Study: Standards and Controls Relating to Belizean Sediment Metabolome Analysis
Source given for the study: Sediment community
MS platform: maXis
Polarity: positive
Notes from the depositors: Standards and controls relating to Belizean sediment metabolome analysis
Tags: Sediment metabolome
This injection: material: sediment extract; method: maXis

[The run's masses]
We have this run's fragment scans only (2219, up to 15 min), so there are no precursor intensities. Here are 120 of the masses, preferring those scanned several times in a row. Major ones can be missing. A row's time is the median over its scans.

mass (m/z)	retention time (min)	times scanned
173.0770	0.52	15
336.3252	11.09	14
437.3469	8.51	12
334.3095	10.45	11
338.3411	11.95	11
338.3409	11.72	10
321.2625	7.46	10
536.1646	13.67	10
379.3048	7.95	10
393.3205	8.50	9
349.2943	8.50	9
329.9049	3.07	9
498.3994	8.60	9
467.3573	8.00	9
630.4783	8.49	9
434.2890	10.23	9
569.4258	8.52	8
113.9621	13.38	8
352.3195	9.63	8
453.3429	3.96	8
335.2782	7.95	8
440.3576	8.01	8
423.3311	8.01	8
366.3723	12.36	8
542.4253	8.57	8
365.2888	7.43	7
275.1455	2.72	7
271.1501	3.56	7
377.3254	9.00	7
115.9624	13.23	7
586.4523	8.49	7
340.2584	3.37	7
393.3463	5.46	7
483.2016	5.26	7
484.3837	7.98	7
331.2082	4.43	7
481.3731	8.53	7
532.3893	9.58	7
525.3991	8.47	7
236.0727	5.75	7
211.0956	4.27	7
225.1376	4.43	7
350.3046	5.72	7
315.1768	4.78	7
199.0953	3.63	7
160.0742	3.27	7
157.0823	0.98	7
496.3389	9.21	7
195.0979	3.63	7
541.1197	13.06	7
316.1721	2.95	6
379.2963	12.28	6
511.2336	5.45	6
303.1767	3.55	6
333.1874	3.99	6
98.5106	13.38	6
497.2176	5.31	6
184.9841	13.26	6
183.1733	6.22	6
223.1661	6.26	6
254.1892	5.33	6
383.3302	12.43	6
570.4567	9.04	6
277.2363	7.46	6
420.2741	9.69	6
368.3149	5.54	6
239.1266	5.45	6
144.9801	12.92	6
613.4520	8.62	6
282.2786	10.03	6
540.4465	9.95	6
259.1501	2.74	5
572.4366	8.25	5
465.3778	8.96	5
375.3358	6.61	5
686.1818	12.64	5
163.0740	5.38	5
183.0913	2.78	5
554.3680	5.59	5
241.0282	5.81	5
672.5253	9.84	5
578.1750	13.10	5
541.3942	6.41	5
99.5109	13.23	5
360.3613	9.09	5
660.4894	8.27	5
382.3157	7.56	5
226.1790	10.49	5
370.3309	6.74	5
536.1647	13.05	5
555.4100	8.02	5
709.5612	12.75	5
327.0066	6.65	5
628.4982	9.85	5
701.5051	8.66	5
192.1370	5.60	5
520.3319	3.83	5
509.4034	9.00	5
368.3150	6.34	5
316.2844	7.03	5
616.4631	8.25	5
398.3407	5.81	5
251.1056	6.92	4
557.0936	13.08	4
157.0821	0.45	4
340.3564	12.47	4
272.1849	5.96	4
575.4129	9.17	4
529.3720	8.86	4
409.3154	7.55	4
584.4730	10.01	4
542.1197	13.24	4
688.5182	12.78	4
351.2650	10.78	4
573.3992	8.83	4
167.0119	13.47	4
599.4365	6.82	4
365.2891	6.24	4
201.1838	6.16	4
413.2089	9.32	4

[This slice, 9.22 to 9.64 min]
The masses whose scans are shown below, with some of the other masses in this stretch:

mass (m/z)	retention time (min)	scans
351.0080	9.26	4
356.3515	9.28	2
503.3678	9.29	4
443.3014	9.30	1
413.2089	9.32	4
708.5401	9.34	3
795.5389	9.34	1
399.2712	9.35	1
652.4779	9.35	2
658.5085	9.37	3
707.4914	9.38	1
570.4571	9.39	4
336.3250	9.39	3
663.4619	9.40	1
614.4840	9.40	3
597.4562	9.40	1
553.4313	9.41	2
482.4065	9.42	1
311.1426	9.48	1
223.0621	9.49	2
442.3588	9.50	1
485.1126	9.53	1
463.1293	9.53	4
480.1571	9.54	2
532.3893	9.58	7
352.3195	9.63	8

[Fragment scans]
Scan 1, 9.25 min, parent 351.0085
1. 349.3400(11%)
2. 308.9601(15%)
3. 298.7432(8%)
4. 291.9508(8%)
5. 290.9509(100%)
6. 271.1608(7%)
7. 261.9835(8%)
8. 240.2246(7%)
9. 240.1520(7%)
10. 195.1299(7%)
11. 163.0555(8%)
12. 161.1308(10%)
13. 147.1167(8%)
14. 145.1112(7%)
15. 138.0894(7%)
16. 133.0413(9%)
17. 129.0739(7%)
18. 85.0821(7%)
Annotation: Mass differences fit C3H6 to 308.9601.

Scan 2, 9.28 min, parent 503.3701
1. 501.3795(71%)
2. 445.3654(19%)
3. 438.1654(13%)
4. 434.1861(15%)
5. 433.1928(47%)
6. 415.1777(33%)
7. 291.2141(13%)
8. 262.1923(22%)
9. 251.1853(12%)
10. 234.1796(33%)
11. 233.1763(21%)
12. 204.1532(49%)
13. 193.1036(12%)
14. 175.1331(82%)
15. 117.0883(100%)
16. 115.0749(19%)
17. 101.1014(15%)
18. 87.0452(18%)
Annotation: By mass alone: 115.0749 C6H11O2+.

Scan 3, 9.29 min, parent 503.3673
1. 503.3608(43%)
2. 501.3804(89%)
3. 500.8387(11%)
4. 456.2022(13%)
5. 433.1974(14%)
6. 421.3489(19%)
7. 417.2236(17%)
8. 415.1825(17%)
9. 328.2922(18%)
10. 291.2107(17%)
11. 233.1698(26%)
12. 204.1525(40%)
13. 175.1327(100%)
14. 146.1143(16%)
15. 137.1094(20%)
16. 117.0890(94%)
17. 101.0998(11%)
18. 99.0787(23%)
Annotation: No confident match or formula.

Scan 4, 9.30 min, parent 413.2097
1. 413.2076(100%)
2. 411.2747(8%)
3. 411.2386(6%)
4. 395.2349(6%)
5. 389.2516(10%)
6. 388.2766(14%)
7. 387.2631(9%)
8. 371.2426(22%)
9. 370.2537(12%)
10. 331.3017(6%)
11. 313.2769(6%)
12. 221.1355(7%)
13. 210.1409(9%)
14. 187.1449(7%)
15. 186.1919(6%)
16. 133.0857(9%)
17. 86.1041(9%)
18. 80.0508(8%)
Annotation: No confident match or formula.

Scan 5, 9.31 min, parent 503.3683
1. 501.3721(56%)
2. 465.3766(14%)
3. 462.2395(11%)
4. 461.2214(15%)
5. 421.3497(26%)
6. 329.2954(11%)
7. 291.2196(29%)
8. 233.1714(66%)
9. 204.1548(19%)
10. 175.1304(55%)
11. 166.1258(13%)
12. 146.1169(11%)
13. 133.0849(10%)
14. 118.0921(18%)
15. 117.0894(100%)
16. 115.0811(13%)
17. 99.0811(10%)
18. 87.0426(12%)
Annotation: By mass alone: 146.1169 C7H16NO2+, 133.0849 C6H13O3+.

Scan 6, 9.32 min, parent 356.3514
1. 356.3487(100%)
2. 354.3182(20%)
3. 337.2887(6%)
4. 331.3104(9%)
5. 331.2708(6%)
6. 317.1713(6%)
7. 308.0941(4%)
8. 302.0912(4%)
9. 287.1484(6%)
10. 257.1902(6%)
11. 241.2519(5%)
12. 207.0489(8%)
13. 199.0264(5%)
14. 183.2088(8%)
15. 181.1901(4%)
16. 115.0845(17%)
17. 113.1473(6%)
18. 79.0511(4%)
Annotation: Best ion formula, uncertain: C22H46NO2+.

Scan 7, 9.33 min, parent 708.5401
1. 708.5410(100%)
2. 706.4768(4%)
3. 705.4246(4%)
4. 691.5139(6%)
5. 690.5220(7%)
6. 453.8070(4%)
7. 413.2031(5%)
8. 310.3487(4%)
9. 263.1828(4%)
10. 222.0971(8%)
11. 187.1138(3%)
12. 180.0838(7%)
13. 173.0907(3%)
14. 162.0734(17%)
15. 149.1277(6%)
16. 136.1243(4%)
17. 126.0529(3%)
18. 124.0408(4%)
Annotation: By mass alone: 173.0907 C7H13N2O3+, 149.1277 C6H17N2O2+.

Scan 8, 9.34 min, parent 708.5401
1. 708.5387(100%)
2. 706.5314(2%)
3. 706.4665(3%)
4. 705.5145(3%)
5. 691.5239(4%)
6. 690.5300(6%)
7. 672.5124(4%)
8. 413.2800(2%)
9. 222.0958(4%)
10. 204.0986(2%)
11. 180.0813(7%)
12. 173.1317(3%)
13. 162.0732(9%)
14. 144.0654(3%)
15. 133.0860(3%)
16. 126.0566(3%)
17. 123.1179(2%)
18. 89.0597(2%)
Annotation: Best ion formula, uncertain: C41H74NO8+.

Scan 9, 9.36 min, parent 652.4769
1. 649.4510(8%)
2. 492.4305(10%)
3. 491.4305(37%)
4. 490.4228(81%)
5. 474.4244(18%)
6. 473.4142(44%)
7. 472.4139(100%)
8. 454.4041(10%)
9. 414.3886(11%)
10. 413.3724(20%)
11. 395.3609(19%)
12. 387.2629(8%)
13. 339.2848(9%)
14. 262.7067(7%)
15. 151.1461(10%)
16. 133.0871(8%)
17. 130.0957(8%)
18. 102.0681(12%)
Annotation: Best ion formula, uncertain: C37H66NO8+.

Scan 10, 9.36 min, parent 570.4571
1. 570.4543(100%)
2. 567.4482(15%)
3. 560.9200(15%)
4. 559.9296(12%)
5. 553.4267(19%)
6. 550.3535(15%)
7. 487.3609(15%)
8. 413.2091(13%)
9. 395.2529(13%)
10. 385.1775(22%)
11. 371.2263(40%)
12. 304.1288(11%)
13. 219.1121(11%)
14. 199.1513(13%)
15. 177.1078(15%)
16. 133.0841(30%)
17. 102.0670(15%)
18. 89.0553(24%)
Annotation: Best ion formula, uncertain: C29H64NO9+.

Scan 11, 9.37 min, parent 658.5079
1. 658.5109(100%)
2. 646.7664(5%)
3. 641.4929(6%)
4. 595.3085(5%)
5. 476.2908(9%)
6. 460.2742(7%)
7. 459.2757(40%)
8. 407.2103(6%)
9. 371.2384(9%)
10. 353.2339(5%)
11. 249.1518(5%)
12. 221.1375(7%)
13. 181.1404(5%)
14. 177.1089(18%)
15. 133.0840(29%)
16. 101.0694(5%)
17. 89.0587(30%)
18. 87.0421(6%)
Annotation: By mass alone: 89.0587 C4H9O2+.

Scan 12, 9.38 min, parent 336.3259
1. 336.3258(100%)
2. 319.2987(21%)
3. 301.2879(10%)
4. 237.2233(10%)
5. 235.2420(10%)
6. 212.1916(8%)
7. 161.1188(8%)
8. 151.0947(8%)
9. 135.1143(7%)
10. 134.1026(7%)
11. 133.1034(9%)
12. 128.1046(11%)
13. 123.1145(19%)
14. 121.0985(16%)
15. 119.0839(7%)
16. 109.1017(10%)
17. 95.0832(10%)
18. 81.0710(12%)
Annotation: Mass differences fit NH3 to 319.2987, H2O + NH3 to 301.2879.

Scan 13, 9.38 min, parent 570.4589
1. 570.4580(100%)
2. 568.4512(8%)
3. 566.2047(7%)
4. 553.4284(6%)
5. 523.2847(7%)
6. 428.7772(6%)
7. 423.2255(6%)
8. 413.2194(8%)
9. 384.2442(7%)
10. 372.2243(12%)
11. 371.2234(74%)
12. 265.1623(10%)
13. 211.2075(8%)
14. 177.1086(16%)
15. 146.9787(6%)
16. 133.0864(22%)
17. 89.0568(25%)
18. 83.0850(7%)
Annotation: By mass alone: 83.0850 C6H11+.

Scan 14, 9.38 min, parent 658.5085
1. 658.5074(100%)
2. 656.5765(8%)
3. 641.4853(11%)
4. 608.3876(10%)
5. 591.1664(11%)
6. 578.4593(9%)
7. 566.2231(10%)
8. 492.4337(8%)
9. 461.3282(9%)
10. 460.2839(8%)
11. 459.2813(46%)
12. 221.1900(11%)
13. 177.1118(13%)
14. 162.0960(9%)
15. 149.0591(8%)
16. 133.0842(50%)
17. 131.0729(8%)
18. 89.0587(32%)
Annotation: Best ion formula, uncertain: C33H72NO11+.

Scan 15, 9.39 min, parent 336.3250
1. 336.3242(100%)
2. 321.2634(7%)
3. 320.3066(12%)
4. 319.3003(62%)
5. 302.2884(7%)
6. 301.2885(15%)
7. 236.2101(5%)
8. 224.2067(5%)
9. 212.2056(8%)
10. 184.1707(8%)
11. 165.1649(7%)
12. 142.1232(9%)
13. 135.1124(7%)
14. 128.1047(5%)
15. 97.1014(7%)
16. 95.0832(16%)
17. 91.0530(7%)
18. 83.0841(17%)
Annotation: Best ion formula, uncertain: C22H42NO+.

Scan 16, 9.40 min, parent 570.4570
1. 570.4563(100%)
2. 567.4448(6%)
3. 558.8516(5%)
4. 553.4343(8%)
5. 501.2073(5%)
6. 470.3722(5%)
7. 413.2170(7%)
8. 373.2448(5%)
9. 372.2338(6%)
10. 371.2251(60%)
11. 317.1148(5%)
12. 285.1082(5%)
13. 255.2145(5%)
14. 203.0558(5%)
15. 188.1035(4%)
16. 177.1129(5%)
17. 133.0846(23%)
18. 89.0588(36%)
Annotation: Best ion formula, uncertain: C29H64NO9+. Estimated probability 0.57.
Peak assignments: 89.0588 = C4H9O2+; 133.0846 = C6H13O3+; 371.2251 = C16H35O9+; 570.4563 = C29H64NO9+ (precursor)

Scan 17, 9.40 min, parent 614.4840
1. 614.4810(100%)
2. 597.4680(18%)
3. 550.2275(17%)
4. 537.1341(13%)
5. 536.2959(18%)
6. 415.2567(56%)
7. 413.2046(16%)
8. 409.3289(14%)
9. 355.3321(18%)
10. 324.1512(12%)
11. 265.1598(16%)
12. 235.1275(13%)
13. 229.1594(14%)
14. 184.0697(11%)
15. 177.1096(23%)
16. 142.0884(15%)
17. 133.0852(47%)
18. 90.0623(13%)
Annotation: By mass alone: 133.0852 C6H13O3+.

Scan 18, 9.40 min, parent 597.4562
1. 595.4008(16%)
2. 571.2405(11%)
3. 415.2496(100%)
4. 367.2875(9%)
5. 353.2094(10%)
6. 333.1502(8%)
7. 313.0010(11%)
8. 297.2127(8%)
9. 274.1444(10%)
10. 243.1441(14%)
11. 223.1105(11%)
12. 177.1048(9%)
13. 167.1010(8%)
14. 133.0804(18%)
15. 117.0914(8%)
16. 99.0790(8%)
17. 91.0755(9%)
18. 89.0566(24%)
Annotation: Best ion formula, uncertain: C31H65O10+. Estimated probability 0.78.
Peak assignments: 91.0755 = C4H11O2+; 99.0790 = C6H11O+; 223.1105 = C16H15O+; 415.2496 = C18H39O10+

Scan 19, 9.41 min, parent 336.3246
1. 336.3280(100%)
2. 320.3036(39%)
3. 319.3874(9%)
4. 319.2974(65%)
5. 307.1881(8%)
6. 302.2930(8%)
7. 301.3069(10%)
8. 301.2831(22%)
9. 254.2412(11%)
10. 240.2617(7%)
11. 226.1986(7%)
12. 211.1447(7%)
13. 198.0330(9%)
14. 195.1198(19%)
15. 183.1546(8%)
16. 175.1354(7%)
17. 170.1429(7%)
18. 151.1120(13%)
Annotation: Mass differences fit NH3 to 319.2974.

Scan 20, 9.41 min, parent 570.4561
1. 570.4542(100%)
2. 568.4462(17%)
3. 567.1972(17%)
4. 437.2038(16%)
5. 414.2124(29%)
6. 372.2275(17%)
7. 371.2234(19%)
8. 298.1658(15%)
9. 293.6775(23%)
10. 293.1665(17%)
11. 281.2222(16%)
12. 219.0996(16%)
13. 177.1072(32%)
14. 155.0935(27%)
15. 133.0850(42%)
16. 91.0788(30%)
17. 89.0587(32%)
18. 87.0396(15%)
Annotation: Best ion formula, uncertain: C29H64NO9+. Some main peaks are unassigned, so the spectrum may be mixed.

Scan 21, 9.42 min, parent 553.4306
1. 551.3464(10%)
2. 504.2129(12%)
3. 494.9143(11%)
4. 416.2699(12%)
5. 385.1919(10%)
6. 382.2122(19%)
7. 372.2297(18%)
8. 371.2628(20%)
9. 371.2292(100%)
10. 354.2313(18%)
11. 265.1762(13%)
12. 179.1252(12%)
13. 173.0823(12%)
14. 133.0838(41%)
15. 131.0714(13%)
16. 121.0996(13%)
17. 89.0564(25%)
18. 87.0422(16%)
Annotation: Best ion formula, uncertain: C29H61O9+. A better scan would help confirm this. Some main peaks are unassigned, so the spectrum may be mixed.

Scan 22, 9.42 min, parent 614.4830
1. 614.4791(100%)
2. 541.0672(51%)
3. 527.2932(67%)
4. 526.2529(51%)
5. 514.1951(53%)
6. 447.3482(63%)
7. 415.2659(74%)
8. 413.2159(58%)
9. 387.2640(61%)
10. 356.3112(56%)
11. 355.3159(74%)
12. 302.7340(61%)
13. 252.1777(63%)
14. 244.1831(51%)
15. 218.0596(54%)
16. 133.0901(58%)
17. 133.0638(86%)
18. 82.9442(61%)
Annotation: Best ion formula, uncertain: C31H68NO10+. This ion alone may not settle the call. Some main peaks are unassigned, so the spectrum may be mixed.

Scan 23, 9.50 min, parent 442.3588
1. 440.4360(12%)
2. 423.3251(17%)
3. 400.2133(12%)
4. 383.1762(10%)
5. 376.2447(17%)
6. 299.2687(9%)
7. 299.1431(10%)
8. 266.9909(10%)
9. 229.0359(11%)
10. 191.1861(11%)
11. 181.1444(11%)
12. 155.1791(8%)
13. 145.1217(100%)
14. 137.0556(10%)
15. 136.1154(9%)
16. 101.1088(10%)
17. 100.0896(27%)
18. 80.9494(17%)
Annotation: By mass alone: 145.1217 C8H17O2+.

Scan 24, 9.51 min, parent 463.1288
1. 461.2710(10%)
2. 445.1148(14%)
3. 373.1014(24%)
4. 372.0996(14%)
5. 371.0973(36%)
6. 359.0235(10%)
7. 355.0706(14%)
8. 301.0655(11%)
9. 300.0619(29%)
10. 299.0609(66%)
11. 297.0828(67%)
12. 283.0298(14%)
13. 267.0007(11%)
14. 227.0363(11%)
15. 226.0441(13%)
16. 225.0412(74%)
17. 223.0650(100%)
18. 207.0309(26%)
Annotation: Reads as siloxane background ion. Estimated probability 0.98.

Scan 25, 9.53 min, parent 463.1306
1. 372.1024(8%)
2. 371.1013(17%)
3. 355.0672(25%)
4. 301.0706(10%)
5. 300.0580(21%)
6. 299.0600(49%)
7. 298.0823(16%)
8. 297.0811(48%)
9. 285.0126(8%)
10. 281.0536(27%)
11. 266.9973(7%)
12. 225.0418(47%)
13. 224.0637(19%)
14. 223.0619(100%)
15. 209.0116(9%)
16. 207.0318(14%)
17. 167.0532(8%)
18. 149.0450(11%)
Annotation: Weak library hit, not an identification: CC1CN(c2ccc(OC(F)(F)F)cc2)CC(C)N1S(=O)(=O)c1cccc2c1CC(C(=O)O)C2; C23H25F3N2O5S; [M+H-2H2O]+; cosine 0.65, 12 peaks. By mass alone: 149.0450 C6H5N4O+.

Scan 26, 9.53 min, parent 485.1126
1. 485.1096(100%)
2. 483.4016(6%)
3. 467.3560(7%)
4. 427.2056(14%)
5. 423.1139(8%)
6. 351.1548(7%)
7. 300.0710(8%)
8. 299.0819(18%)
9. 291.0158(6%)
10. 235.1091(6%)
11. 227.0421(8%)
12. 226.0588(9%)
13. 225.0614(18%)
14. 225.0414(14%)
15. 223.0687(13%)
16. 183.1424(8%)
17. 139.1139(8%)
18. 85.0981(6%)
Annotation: Best ion formula, uncertain: C23H21F3N2NaO3S+. This ion alone may not settle the call. Estimated probability 0.73.

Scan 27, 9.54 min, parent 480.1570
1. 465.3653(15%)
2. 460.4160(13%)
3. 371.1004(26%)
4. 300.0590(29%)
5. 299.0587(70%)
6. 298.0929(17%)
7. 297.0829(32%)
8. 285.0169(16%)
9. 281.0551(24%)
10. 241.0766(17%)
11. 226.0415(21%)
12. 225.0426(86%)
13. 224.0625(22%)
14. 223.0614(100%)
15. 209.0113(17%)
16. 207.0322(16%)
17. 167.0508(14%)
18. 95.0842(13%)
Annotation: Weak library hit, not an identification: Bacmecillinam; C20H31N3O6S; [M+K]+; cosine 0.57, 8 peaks. By mass alone: 95.0842 C7H11+.

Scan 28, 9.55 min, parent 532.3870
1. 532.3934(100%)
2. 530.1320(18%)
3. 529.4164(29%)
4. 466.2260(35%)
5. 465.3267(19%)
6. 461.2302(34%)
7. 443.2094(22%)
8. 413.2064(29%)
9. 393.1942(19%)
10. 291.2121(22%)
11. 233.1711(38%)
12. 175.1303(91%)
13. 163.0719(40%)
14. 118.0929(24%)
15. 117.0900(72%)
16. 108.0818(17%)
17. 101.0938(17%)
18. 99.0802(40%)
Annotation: By mass alone: 117.0900 C6H13O2+, 99.0802 C6H11O+.

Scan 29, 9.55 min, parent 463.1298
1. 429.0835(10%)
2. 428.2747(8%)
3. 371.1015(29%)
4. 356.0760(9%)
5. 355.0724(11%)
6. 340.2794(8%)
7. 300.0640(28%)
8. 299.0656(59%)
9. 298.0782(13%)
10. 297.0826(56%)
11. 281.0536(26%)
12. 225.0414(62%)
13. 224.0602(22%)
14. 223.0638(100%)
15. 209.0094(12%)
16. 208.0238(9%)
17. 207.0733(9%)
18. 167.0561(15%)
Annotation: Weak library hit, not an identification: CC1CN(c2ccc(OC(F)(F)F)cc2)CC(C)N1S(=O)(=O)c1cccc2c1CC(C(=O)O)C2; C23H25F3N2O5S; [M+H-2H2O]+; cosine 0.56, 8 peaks.

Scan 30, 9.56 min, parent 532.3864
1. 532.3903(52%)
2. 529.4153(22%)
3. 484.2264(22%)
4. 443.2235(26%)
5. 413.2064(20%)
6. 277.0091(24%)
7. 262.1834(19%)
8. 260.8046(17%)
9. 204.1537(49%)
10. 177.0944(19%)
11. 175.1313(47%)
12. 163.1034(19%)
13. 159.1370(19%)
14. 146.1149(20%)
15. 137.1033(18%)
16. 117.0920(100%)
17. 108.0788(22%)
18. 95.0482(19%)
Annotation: By mass alone: 159.1370 C9H19O2+.

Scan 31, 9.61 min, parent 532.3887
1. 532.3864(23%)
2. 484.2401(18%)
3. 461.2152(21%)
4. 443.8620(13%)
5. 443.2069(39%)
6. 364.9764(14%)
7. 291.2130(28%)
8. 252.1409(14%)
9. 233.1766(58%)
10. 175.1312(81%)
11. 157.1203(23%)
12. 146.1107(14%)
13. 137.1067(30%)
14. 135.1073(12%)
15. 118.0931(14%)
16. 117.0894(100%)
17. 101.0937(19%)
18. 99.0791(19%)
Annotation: By mass alone: 137.1067 C8H13N2+.

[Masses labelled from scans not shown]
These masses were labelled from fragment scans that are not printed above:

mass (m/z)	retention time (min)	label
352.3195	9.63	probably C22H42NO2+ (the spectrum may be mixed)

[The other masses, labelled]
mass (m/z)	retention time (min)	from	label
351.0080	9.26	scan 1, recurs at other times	unknown (perhaps background, or a peak's tail)
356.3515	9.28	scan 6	tentatively C22H46NO2+
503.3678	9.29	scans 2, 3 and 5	unknown
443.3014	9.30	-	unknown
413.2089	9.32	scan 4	unknown
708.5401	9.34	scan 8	tentatively C41H74NO8+
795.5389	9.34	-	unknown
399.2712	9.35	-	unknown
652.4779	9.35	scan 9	tentatively C37H66NO8+
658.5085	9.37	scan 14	tentatively C33H72NO11+, in a PEG-type series, so probably a contaminant
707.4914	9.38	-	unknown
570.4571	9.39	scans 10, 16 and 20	tentatively C29H64NO9+, in a PEG-type series, so probably a contaminant
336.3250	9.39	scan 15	tentatively C22H42NO+
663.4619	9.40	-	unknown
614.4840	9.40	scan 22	tentatively C31H68NO10+ (the spectrum may be mixed), in a PEG-type series, so probably a contaminant
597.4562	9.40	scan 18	tentatively C31H65O10+
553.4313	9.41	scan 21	tentatively C29H61O9+ (the spectrum may be mixed)
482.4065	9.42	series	likely a PEG-type polymer or detergent, in a series 44.026 Da apart in neutral mass
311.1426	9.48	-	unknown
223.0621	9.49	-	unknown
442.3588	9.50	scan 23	unknown
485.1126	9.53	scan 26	tentatively C23H21F3N2NaO3S+
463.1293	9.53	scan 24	probably a siloxane background ion
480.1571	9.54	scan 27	unknown
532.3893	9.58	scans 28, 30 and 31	unknown